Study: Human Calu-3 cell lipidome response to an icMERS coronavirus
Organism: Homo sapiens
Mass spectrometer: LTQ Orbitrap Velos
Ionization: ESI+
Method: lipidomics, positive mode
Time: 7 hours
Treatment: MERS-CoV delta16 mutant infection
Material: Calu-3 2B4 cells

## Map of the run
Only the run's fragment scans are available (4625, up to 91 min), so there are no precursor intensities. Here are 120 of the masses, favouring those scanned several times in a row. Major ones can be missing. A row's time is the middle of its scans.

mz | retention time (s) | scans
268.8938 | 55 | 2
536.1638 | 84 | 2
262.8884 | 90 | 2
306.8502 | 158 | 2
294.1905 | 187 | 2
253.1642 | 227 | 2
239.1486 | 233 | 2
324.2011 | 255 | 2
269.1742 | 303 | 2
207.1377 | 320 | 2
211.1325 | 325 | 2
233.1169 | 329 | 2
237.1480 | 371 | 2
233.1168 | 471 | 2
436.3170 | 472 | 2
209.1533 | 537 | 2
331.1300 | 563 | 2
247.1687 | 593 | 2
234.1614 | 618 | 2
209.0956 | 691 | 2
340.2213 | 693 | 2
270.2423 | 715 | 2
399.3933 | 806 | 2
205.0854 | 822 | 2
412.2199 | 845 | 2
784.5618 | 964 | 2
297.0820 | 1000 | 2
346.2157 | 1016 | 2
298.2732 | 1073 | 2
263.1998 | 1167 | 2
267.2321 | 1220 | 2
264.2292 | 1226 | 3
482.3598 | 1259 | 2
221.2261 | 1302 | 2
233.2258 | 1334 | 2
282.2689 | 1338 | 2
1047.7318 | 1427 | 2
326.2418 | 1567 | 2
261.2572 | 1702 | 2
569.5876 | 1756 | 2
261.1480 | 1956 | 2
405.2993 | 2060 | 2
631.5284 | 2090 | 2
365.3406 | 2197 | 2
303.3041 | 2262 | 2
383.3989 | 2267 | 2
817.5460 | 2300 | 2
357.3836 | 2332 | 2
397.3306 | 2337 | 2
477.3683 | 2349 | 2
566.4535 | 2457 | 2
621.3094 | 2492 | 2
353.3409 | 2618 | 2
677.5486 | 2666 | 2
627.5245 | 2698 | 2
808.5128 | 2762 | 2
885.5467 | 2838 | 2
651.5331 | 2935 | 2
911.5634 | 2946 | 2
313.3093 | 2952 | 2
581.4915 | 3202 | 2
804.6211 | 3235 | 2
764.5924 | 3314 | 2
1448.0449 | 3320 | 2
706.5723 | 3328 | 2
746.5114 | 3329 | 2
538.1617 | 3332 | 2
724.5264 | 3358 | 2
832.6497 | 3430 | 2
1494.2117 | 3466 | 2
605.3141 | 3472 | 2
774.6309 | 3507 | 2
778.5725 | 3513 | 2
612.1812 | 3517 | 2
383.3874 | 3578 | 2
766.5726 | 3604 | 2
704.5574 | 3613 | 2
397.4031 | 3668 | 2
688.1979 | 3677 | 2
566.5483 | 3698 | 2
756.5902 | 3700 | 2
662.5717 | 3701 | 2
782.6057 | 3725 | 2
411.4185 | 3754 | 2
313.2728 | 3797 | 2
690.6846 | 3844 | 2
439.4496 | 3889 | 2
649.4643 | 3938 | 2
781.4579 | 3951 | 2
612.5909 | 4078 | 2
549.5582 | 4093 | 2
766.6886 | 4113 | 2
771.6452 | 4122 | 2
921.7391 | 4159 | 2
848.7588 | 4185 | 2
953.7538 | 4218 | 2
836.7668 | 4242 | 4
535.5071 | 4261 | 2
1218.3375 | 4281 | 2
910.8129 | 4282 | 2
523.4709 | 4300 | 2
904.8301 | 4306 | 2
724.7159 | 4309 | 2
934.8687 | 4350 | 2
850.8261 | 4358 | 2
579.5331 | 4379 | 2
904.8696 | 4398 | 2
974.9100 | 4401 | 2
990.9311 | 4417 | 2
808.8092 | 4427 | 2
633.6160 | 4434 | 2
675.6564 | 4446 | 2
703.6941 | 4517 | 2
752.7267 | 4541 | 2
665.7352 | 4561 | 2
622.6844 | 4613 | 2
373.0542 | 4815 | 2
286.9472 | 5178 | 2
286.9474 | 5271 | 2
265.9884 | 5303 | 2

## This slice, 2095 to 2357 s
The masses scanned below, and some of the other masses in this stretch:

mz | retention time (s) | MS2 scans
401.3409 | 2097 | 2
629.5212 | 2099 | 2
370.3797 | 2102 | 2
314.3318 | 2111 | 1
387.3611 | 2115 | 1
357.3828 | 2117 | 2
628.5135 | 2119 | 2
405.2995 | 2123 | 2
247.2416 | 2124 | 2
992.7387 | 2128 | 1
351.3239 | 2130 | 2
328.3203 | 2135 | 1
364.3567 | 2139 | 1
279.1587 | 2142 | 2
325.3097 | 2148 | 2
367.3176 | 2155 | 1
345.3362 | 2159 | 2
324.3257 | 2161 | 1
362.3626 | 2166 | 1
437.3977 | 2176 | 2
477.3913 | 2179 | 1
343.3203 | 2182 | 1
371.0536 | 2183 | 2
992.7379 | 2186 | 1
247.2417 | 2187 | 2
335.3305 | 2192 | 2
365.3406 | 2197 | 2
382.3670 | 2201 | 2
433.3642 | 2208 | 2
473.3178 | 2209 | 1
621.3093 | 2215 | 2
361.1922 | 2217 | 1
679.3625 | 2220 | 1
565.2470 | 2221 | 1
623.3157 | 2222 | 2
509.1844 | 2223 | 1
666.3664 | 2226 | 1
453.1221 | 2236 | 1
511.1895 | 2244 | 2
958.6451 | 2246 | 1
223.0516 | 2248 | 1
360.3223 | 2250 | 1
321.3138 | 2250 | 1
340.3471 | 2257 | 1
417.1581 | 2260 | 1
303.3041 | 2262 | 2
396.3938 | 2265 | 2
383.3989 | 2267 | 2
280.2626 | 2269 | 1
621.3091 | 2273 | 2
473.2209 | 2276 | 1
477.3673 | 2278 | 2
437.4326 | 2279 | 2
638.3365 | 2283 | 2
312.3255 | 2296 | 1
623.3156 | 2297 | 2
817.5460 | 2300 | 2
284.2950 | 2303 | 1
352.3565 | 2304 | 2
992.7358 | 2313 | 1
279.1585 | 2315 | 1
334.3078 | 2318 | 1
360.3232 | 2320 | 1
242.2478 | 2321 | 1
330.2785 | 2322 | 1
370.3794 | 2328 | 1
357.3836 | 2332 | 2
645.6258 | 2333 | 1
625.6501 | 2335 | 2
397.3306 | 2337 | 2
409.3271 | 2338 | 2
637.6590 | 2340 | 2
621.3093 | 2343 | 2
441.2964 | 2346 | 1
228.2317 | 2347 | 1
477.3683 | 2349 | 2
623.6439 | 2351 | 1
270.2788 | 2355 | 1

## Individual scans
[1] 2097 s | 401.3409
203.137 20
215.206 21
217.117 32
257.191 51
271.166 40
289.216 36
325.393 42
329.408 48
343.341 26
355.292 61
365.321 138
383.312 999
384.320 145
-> Losses from the precursor: 2 H2O to 365.321. Composition C27H45O2+; not identified further. A better scan would help confirm this. Much of the strong signal is not assigned to this ion.

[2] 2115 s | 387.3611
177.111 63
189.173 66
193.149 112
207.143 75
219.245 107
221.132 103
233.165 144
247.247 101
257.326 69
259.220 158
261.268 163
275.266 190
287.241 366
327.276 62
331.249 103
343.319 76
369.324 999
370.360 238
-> Composition C27H47O+; not identified further. A better scan would help confirm this. Much of the strong signal is not assigned to this ion.

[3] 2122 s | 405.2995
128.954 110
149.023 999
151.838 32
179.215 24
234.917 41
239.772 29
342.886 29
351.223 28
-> Tentative composition C25H41O4+. Confidence 0.73. Class: Benzene and substituted derivatives. A better scan would help confirm this.

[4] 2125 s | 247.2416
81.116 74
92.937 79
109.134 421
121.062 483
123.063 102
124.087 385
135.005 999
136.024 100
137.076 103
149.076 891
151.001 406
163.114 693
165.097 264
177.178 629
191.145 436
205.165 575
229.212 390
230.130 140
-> Composition C18H31+; not identified further. A better scan would help confirm this. Much of the strong signal is not assigned to this ion.

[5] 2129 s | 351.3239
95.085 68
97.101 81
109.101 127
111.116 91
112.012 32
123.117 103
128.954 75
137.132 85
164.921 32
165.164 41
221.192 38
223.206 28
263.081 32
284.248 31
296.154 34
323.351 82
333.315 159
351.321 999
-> Losses from the precursor: H2O to 333.315. By mass alone: 137.132 C10H17+, 123.117 C9H15+, 111.116 C8H15+, 109.101 C8H13+, 97.101 C7H13+. Ranked ion formulas (unconfirmed): C23H43O2+, score 0.91. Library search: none.

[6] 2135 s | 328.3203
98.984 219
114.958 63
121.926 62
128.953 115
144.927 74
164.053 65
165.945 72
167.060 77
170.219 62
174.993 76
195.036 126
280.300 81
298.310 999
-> Composition C20H42NO2+; not identified further. Confidence 0.94.

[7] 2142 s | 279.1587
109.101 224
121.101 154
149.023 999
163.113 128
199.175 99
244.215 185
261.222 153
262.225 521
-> Likely formula C16H22O4 ([M+H]+, ion C16H23O4+). Confidence 0.89. Class: Benzene and substituted derivatives. A better scan would help confirm this.
Ranked candidates for C16H22O4 [M+H]+: Dibutyl phthalate, CCCCOC(=O)c1ccccc1C(=O)OCCCC 27% | Octyl hydrogen phthalate, CCCCCCCCOC(=O)c1ccccc1C(=O)O 3% | other 70%

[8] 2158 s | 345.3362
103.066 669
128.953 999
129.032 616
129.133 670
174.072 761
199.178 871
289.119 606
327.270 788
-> Tentative composition C21H45O3+. A better scan would help confirm this.

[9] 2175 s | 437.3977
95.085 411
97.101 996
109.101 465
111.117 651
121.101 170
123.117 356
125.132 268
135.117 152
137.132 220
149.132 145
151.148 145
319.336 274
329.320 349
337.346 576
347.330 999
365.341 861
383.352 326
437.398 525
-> Tentative composition C28H53O3+. Confidence 0.72.

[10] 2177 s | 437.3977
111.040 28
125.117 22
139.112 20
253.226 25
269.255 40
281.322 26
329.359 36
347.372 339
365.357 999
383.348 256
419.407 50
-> Tentative composition C28H53O3+. A better scan would help confirm this. Much of the strong signal is not assigned to this ion.

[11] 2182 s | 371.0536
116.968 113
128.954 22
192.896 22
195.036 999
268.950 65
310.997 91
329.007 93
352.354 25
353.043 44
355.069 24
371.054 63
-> Reads as metal adduct ion. A better scan would help confirm this. Confidence 0.76.

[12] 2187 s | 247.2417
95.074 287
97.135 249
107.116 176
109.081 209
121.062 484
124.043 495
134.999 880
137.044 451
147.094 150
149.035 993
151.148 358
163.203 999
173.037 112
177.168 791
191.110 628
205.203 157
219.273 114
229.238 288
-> Composition C18H31+; not identified further. A better scan would help confirm this. Much of the strong signal is not assigned to this ion.

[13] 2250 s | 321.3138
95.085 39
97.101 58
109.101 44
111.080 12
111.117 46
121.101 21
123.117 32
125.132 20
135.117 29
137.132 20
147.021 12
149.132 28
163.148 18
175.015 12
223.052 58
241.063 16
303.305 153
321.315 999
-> Composition C22H41O+; not identified further. Confidence 1.00. Class: Fatty Acyls.

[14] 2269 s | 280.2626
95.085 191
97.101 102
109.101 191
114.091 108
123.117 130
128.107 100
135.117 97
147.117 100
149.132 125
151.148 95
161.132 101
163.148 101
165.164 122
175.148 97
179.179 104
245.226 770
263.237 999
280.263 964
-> Losses from the precursor: NH3 to 263.237, H2O + NH3 to 245.226. Probably FA 18:2 amide, C18H33NO, as [M+H]+. Confidence 0.70.

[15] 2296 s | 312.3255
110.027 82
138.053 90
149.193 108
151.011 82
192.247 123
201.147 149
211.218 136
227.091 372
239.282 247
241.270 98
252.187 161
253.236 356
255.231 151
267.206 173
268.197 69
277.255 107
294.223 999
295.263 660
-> Composition C20H42NO+; not identified further. A better scan would help confirm this. Much of the strong signal is not assigned to this ion.

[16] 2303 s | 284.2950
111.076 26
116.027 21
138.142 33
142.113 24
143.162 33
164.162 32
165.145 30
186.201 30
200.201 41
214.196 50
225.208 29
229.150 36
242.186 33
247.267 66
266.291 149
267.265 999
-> Tentative composition C18H38NO+. A better scan would help confirm this.

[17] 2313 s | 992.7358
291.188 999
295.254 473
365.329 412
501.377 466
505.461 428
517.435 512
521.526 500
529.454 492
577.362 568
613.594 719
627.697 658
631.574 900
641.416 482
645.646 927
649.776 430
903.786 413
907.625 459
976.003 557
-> Tentative composition C57H102NO12+. A better scan would help confirm this.

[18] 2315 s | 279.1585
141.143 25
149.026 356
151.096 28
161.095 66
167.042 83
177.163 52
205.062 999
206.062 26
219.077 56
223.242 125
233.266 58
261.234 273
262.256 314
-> Composition C16H23O4+; not identified further. A better scan would help confirm this. Much of the strong signal is not assigned to this ion.

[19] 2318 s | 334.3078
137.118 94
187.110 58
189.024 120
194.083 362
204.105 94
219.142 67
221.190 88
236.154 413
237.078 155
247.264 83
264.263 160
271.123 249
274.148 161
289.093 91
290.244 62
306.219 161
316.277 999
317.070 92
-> Tentative composition C20H41NNaO+. This ion alone may not settle the call. Much of the strong signal is not assigned to this ion.

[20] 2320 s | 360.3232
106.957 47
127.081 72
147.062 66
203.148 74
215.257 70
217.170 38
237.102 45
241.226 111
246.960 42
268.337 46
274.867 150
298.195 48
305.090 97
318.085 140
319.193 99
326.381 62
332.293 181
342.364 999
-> Losses from the precursor: C2H4 to 332.293. Composition C22H43NNaO+; not identified further. This ion alone may not settle the call. Much of the strong signal is not assigned to this ion.

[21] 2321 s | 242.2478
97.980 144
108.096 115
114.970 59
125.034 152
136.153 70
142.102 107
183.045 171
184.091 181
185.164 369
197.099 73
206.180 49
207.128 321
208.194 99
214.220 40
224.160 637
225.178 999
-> Tentative composition C15H32NO+. A better scan would help confirm this. Much of the strong signal is not assigned to this ion.

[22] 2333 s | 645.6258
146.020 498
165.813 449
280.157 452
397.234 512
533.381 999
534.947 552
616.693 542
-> Tentative composition C40H82N2NaO2+. This ion alone may not settle the call.

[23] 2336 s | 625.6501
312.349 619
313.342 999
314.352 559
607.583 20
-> Tentative composition C40H83N2O2+. The selected precursor is its M+2 isotope peak.

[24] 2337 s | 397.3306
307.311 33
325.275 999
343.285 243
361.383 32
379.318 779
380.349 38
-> Composition C24H45O4+; not identified further. A better scan would help confirm this.

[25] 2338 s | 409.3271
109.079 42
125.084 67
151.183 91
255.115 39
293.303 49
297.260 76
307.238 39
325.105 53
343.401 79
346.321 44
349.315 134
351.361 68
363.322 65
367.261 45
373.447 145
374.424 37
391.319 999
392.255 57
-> No formula scored well. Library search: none.

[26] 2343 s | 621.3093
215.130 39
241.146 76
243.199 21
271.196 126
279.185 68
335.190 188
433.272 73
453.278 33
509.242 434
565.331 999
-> Composition C33H51O7P2+; not identified further. A better scan would help confirm this.

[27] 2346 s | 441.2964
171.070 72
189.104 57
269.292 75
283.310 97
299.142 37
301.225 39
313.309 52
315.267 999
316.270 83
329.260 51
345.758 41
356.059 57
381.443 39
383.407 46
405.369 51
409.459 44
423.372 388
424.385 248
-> Tentative composition C26H42NaO4+. Confidence 0.63.

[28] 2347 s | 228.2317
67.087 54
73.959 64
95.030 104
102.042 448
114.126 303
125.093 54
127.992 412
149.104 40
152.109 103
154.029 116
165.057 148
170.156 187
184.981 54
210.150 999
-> Tentative composition C14H30NO+. A better scan would help confirm this. Much of the strong signal is not assigned to this ion.

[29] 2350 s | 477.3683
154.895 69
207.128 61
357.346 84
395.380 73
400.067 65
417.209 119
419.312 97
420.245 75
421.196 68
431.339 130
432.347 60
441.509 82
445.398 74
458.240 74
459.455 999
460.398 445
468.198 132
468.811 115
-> Tentative composition C28H49N2O4+. A better scan would help confirm this. Much of the strong signal is not assigned to this ion.

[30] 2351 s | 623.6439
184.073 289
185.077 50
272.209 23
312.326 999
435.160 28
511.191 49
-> Tentative composition C40H83N2O2+. Confidence 0.70.

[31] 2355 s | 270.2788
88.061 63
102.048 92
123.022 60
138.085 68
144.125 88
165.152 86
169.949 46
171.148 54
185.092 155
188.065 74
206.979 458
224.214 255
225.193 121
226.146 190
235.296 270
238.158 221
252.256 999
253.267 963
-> Tentative composition C17H36NO+. A better scan would help confirm this. Much of the strong signal is not assigned to this ion.

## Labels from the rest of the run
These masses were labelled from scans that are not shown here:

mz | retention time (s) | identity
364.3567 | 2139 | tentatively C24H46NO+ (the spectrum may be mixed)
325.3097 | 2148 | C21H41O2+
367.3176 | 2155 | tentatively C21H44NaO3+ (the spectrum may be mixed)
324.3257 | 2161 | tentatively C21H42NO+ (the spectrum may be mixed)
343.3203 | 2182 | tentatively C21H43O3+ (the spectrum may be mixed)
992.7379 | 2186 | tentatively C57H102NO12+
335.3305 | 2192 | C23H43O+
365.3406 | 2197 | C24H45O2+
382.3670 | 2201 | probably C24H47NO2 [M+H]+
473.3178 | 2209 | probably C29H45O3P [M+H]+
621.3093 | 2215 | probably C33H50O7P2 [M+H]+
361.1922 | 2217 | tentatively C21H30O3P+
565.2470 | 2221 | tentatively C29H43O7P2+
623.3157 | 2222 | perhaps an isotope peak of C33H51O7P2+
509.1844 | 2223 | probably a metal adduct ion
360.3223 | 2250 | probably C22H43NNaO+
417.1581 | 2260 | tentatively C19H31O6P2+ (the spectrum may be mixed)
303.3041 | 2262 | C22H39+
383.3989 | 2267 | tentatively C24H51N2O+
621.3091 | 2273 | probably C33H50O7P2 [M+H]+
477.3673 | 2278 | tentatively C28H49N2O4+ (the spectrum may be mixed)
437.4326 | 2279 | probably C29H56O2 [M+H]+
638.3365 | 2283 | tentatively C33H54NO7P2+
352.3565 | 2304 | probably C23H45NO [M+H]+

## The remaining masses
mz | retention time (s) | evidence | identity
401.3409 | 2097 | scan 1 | probably C27H45O2+ (the spectrum may be mixed)
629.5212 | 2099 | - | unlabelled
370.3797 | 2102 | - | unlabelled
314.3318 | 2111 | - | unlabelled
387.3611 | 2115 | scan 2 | probably C27H47O+ (the spectrum may be mixed)
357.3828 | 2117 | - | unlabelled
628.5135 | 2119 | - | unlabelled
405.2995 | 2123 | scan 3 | tentatively C25H41O4+
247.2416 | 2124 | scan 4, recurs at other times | probably C18H31+ (the spectrum may be mixed) (perhaps background, or a peak's tail)
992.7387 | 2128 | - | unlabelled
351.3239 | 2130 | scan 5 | unlabelled
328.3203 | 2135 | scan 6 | C20H42NO2+
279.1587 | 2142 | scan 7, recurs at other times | probably C16H22O4 [M+H]+ (perhaps background, or a peak's tail)
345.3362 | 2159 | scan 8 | tentatively C21H45O3+
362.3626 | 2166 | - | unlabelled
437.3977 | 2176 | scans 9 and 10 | tentatively C28H53O3+
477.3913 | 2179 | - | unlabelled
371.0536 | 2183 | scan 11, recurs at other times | probably a metal adduct ion (perhaps background, or a peak's tail)
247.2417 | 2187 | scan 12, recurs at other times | probably C18H31+ (the spectrum may be mixed) (perhaps background, or a peak's tail)
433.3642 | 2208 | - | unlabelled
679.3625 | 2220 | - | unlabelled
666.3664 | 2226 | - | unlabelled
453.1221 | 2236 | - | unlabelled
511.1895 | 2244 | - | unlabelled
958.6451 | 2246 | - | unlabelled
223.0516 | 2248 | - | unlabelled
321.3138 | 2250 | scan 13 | C22H41O+
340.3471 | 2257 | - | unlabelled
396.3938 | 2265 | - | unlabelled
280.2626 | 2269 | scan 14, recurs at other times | likely FA 18:2 amide, C18H33NO [M+H]+ (perhaps background, or a peak's tail)
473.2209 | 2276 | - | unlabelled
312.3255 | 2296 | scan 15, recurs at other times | probably C20H42NO+ (the spectrum may be mixed) (perhaps background, or a peak's tail)
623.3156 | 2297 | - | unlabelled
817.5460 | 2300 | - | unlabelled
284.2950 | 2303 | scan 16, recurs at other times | tentatively C18H38NO+ (perhaps background, or a peak's tail)
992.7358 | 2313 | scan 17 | tentatively C57H102NO12+
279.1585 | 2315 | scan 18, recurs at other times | probably C16H23O4+ (the spectrum may be mixed) (perhaps background, or a peak's tail)
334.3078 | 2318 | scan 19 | tentatively C20H41NNaO+ (the spectrum may be mixed)
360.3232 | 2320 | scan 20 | probably C22H43NNaO+ (the spectrum may be mixed)
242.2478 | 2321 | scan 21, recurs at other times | tentatively C15H32NO+ (the spectrum may be mixed) (perhaps background, or a peak's tail)
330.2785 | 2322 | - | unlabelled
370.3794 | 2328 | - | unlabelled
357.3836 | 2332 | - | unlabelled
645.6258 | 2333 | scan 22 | tentatively C40H82N2NaO2+
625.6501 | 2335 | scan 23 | perhaps an isotope peak of C40H83N2O2+
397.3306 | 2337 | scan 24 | probably C24H45O4+
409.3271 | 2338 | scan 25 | unlabelled
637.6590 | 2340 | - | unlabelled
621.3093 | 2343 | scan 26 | probably C33H51O7P2+
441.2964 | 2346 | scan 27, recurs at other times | tentatively C26H42NaO4+ (perhaps background, or a peak's tail)
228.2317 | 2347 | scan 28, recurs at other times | tentatively C14H30NO+ (the spectrum may be mixed) (perhaps background, or a peak's tail)
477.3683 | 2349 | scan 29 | tentatively C28H49N2O4+ (the spectrum may be mixed)
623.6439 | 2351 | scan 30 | tentatively C40H83N2O2+
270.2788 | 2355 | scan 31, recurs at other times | tentatively C17H36NO+ (the spectrum may be mixed) (perhaps background, or a peak's tail)